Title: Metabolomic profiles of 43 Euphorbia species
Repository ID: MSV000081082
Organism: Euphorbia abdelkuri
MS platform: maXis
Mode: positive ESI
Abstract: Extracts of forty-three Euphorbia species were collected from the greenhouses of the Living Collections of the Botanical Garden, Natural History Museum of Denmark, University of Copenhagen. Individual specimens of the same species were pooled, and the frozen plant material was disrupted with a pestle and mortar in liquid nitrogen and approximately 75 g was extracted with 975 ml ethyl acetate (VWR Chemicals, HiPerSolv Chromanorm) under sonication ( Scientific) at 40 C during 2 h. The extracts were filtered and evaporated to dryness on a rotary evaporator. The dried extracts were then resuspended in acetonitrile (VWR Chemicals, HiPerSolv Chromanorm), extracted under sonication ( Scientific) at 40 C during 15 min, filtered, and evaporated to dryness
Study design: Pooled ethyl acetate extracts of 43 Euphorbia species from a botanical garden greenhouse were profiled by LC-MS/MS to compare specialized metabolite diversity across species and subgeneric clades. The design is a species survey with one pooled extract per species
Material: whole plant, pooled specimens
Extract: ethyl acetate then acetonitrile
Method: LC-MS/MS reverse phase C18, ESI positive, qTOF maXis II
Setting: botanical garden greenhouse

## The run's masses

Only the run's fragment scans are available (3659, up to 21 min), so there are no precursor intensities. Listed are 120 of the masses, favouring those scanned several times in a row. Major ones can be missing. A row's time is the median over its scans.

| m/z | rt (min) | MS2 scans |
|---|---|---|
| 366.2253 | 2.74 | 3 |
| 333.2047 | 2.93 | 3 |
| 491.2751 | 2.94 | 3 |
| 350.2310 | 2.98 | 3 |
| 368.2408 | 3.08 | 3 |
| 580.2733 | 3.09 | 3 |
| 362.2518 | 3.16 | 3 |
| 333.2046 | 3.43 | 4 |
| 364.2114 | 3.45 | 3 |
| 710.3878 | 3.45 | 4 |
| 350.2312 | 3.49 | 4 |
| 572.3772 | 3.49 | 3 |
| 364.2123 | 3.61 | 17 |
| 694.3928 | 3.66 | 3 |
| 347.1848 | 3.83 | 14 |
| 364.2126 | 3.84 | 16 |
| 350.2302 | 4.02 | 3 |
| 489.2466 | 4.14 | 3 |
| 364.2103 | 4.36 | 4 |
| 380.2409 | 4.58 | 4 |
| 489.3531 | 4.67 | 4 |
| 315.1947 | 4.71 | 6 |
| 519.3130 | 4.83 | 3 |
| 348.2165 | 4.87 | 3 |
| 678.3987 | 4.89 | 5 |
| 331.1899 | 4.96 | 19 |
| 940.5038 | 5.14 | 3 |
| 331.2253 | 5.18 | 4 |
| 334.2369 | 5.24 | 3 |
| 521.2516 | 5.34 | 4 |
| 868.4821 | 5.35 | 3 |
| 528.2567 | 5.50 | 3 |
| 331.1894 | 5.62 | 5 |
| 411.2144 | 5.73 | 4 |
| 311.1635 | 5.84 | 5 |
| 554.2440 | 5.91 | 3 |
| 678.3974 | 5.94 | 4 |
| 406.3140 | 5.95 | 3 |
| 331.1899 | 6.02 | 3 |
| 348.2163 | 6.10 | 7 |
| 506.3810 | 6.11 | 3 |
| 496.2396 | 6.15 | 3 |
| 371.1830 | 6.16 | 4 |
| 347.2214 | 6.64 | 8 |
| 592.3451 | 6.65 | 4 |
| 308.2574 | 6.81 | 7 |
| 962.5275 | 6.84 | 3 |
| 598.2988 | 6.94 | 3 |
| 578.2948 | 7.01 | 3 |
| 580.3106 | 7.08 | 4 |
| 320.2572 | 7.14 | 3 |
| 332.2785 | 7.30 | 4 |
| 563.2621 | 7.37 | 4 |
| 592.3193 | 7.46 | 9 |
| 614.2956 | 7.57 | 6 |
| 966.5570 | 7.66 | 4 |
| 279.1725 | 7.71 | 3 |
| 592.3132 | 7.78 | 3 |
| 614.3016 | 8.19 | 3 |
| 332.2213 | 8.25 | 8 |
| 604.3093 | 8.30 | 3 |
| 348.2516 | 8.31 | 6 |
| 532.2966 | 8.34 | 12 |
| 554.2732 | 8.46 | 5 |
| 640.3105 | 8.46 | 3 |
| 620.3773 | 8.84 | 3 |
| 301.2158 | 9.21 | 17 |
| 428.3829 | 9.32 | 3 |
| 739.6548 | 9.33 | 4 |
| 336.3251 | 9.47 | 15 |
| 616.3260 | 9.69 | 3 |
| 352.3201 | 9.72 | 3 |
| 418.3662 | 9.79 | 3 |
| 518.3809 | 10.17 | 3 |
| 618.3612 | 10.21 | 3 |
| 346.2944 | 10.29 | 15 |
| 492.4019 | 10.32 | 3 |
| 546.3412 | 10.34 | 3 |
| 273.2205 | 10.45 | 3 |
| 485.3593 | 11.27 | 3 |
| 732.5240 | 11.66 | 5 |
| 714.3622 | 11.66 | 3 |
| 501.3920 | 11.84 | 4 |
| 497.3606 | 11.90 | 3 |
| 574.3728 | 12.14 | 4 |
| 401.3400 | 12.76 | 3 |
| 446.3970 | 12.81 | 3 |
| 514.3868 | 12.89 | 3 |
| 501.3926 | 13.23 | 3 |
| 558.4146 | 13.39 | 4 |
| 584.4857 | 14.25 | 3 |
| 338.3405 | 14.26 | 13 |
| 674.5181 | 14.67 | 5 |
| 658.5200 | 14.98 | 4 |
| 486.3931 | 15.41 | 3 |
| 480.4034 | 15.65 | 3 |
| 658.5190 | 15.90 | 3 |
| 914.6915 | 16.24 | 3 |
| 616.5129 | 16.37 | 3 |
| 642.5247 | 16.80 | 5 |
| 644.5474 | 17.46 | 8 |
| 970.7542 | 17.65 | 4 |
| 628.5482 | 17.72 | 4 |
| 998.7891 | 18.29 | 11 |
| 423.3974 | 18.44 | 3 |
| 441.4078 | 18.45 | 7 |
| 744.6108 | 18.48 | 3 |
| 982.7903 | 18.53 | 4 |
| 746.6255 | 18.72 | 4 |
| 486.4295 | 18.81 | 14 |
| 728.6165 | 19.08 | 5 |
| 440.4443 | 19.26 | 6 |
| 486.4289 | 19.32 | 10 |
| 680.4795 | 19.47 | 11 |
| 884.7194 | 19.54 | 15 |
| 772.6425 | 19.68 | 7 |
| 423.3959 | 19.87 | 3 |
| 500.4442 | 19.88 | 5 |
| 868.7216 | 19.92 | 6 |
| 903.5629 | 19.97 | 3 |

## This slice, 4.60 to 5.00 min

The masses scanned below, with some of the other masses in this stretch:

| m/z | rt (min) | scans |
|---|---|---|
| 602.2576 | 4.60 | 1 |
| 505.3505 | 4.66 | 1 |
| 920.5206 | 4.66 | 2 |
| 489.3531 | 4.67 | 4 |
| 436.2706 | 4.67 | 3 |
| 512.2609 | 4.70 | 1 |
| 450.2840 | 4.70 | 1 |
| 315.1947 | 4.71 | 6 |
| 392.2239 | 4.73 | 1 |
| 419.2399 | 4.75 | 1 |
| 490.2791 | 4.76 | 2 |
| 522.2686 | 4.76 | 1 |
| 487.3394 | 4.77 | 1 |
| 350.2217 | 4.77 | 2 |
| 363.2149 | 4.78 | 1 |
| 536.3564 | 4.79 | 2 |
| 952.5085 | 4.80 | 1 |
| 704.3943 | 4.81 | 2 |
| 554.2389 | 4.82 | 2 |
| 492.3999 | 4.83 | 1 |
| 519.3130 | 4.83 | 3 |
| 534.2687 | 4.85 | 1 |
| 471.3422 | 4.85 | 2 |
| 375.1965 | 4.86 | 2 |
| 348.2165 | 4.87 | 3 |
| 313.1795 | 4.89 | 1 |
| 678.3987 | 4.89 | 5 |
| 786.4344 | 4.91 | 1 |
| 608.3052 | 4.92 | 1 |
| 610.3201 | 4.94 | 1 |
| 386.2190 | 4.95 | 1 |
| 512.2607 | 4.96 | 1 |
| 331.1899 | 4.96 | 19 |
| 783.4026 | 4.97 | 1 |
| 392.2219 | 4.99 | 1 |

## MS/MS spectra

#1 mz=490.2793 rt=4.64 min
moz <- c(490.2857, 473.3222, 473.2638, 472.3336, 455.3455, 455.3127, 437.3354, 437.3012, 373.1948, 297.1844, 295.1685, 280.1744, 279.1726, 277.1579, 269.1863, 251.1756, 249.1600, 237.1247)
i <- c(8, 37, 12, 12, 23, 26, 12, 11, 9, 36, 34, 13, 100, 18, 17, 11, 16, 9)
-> C27H40NO7+; most likely C27H36O7 as [M+NH4]+. No structure assigned.

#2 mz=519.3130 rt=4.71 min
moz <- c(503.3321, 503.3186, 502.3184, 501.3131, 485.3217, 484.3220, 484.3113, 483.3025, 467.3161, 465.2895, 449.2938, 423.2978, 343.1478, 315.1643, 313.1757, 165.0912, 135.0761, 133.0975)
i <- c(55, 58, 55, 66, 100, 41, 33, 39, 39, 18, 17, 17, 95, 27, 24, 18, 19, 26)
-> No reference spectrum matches. Formula: undetermined.

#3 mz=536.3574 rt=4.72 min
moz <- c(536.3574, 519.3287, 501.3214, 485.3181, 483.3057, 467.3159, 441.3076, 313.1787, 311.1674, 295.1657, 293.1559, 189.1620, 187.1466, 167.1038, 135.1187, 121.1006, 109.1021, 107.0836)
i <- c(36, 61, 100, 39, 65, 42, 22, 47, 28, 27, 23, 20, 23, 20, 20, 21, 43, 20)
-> Ion formula probably C30H50NO7+. A better scan would help confirm this.

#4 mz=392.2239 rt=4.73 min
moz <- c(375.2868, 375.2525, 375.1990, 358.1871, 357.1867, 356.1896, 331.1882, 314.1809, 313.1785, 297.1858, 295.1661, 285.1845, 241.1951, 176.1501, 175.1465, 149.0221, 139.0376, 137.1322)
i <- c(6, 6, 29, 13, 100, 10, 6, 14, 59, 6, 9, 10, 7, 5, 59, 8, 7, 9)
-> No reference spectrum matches. Formula candidates: C22H34NO3S+ 0.55. The first would be C22H33NO3S as [M+H]+. Under C22H34NO3S+: fragment formulas: 357.1867 C22H29O2S+, 313.1785 C20H25O3+, 297.1858 C17H29O2S+, 295.1661 C20H23O2+, 175.1465 C13H19+, 149.0221 C8H5O3+, 139.0376 C7H7O3+, 137.1322 C10H17+. Precursor loses H2O + NH3 to 357.1867.

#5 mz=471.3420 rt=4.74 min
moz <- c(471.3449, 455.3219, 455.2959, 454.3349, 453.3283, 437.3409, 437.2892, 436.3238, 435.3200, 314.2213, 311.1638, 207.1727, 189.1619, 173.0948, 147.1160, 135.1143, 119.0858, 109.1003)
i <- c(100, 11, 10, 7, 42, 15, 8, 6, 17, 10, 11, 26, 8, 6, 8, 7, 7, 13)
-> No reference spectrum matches. Formula candidates: C25H47N2O6+ 0.17. Precursor loses 2 H2O to 435.3200. Fragments with one fitting formula: 147.1160 C11H15+, 109.1003 C8H13+.

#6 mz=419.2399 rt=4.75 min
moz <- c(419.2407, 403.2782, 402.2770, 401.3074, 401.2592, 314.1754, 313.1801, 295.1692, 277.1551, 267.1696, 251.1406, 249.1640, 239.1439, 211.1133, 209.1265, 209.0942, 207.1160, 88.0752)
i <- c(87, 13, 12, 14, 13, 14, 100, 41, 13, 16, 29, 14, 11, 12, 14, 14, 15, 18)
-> Ion formula probably C24H35O6+.

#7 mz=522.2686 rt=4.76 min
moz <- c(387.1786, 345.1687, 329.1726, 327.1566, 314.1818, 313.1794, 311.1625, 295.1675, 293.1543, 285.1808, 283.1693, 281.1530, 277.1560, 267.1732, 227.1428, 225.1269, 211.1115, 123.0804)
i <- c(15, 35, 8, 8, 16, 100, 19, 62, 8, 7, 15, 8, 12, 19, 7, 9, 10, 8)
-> Ion formula probably C27H40NO9+. Confidence 0.53.
Annotated peaks: 123.0804: C8H11O+; 225.1269: C16H17O+; 267.1732: C19H23O+; 277.1560: C20H21O+; 281.1530: C19H21O2+; 295.1675: C20H23O2+; 311.1625: C20H23O3+; 327.1566: C20H23O4+; 329.1726: C20H25O4+; 345.1687: C20H25O5+; 387.1786: C22H27O6+

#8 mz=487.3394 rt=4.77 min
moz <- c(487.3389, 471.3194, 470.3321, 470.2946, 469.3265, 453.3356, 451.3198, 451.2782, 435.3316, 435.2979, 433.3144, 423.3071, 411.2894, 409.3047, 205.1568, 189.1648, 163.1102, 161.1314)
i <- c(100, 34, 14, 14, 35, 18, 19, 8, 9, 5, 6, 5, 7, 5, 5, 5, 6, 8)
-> The ion is C30H47O5+.

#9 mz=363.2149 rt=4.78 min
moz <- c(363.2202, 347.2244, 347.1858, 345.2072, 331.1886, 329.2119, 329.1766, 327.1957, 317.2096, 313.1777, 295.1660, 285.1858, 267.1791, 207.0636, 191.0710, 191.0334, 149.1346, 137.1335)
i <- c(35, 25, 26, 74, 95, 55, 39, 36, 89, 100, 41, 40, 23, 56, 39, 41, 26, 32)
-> C21H31O5+; most likely C21H30O5 as [M+H]+. No structure assigned.

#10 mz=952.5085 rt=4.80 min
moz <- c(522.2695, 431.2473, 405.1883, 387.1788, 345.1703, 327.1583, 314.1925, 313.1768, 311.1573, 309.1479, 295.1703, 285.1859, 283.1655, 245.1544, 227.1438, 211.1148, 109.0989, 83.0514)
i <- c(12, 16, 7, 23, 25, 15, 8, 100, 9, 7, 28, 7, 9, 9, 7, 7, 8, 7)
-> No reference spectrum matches. Formula: undetermined.

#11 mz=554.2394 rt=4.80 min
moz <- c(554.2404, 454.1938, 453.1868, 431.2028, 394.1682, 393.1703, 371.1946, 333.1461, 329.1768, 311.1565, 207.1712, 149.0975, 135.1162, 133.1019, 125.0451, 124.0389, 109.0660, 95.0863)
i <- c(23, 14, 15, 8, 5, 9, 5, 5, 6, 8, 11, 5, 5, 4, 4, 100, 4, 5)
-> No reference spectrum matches. Formula: undetermined. Fragments with one fitting formula: 135.1162 C10H15+, 124.0389 C6H6NO2+.

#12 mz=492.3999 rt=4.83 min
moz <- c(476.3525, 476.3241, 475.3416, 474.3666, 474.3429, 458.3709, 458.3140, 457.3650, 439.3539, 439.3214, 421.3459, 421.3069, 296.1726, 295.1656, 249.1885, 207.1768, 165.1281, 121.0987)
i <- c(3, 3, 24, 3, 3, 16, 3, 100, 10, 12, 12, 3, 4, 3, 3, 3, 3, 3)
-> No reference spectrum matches. Formula candidates: C30H54NO4+ 0.12.

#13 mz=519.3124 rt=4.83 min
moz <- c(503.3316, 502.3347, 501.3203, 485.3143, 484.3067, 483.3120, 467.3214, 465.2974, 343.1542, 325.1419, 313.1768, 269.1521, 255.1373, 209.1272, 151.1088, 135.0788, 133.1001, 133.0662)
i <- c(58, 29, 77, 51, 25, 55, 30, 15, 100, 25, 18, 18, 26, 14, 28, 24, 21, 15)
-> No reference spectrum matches. Formula: undetermined. Fragments with one fitting formula: 133.1001 C10H13+.

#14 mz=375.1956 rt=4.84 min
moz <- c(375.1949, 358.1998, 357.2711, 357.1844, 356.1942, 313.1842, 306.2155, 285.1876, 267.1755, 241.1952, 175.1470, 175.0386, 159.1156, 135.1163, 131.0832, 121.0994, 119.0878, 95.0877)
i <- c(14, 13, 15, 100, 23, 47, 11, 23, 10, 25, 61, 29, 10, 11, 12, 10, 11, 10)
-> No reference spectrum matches. Formula: undetermined. Precursor loses H2O to 357.1844. Fragments with one fitting formula: 159.1156 C12H15+, 135.1163 C10H15+.

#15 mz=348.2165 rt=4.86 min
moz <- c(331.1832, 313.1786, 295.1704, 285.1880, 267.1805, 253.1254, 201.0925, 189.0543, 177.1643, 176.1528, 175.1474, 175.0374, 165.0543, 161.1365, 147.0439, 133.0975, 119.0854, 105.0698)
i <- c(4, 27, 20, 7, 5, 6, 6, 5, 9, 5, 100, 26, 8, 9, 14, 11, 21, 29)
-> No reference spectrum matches. Formula: undetermined. Precursor loses H2O + NH3 to 313.1786. Fragments with one fitting formula: 119.0854 C9H11+, 105.0698 C8H9+.

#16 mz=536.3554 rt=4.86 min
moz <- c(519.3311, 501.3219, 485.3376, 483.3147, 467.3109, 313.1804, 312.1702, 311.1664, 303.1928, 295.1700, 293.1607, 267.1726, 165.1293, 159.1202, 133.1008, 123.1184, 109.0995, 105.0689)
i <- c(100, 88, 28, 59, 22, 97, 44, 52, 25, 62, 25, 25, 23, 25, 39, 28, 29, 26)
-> Ion formula probably C30H50NO7+.

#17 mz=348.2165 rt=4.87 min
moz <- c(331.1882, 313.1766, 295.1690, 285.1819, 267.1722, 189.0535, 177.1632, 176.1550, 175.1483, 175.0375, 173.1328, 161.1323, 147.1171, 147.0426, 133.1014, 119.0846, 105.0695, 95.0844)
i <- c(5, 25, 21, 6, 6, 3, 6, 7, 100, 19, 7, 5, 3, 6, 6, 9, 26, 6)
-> C20H30NO4+; most likely C20H26O4 as [M+NH4]+. No structure assigned.

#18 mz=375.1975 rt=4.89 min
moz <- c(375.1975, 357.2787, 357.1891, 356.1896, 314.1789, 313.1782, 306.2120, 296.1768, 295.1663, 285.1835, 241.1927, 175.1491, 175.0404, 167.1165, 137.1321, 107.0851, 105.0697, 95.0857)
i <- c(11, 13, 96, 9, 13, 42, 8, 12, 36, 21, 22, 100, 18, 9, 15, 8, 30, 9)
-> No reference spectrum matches. Formula: undetermined. Fragments with one fitting formula: 137.1321 C10H17+, 107.0851 C8H11+, 105.0697 C8H9+.

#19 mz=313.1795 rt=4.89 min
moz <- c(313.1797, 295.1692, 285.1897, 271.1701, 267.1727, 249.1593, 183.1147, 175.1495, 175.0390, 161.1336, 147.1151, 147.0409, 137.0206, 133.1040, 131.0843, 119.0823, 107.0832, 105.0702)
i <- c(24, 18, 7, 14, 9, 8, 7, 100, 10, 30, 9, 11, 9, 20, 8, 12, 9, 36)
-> Ion formula probably C20H25O3+. This ion alone may not settle the call.

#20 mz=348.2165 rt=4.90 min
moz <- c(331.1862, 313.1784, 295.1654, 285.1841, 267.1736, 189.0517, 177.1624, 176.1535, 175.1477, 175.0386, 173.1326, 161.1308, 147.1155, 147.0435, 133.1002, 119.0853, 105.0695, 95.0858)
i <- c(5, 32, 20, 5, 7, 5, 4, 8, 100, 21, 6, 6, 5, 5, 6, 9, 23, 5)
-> C20H30NO4+; most likely C20H26O4 as [M+NH4]+. No structure assigned. Confidence 0.84.
Annotated peaks: 95.0858: C7H11+; 105.0695: C8H9+; 119.0853: C9H11+; 133.1002: C10H13+; 147.0435: C9H7O2+; 147.1155: C11H15+; 161.1308: C12H17+; 175.0386: C10H7O3+; 175.1477: C13H19+; 177.1624: C13H21+; 267.1736: C19H23O+; 285.1841: C19H25O2+; 313.1784: C20H25O3+

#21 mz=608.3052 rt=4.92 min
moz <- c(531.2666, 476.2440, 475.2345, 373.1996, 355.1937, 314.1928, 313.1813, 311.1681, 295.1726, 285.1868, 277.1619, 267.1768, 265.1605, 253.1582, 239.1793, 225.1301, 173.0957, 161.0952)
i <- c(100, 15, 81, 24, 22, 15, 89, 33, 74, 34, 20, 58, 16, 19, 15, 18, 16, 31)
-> Ion formula probably C31H46NO11+.

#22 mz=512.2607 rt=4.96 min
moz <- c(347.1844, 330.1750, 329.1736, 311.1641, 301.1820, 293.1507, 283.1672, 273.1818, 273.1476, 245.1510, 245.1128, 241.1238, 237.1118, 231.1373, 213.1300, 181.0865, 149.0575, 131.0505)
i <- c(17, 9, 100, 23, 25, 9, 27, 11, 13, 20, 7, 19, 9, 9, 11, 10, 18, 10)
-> Ion formula probably C29H38NO7+. Confidence 0.59.
Annotated peaks: 231.1373: C15H19O2+; 245.1510: C16H21O2+; 273.1476: C17H21O3+; 273.1818: C18H25O2+; 283.1672: C19H23O2+; 293.1507: C20H21O2+; 329.1736: C20H25O4+; 347.1844: C20H27O5+

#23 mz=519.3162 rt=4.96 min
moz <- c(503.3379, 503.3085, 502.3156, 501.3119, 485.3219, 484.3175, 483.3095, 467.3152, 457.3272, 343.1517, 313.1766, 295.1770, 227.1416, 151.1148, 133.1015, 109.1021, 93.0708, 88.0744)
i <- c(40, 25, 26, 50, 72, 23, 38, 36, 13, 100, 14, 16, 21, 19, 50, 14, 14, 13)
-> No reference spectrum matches. Formula: undetermined. Fragments with one fitting formula: 88.0744 C4H10NO+.

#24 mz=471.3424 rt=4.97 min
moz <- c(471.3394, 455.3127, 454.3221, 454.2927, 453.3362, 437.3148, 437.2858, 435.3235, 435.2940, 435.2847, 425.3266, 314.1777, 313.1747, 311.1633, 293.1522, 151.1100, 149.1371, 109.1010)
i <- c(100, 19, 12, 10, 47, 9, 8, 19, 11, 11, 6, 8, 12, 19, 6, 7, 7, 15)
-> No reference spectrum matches. Formula: undetermined. Fragments with one fitting formula: 109.1010 C8H13+.

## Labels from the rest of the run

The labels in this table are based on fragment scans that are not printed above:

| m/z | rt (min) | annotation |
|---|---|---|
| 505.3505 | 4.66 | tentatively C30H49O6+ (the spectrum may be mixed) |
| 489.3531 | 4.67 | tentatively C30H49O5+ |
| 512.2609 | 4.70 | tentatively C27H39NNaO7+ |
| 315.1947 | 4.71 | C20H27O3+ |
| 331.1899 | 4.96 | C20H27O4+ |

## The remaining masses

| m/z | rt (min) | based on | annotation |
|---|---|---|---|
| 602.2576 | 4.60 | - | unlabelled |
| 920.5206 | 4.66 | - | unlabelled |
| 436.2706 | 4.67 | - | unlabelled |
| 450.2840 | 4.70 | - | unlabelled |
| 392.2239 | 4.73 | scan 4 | unlabelled |
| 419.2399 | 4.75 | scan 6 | tentatively C24H35O6+ |
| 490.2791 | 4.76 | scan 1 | probably C27H36O7 [M+NH4]+ |
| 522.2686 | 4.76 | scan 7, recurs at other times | tentatively C27H40NO9+ (perhaps background, or a peak's tail) |
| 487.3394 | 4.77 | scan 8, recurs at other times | probably C30H47O5+ (perhaps background, or a peak's tail) |
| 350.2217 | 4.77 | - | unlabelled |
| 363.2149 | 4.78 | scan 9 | probably C21H30O5 [M+H]+ |
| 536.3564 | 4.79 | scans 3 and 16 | tentatively C30H50NO7+ |
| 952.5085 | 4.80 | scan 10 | unlabelled |
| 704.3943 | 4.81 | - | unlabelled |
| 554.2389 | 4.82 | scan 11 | unlabelled |
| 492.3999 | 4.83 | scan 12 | unlabelled |
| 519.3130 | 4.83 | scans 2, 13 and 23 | unlabelled |
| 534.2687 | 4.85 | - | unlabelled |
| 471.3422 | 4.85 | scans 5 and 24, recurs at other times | unlabelled (perhaps background, or a peak's tail) |
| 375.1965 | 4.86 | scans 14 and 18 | unlabelled |
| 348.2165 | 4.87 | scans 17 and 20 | probably C20H26O4 [M+NH4]+ |
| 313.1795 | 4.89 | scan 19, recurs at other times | tentatively C20H25O3+ (perhaps background, or a peak's tail) |
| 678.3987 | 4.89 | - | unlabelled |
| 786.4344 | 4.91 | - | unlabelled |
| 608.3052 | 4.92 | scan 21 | tentatively C31H46NO11+ |
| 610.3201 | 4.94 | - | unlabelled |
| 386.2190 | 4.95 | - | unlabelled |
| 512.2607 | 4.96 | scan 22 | tentatively C29H38NO7+ |
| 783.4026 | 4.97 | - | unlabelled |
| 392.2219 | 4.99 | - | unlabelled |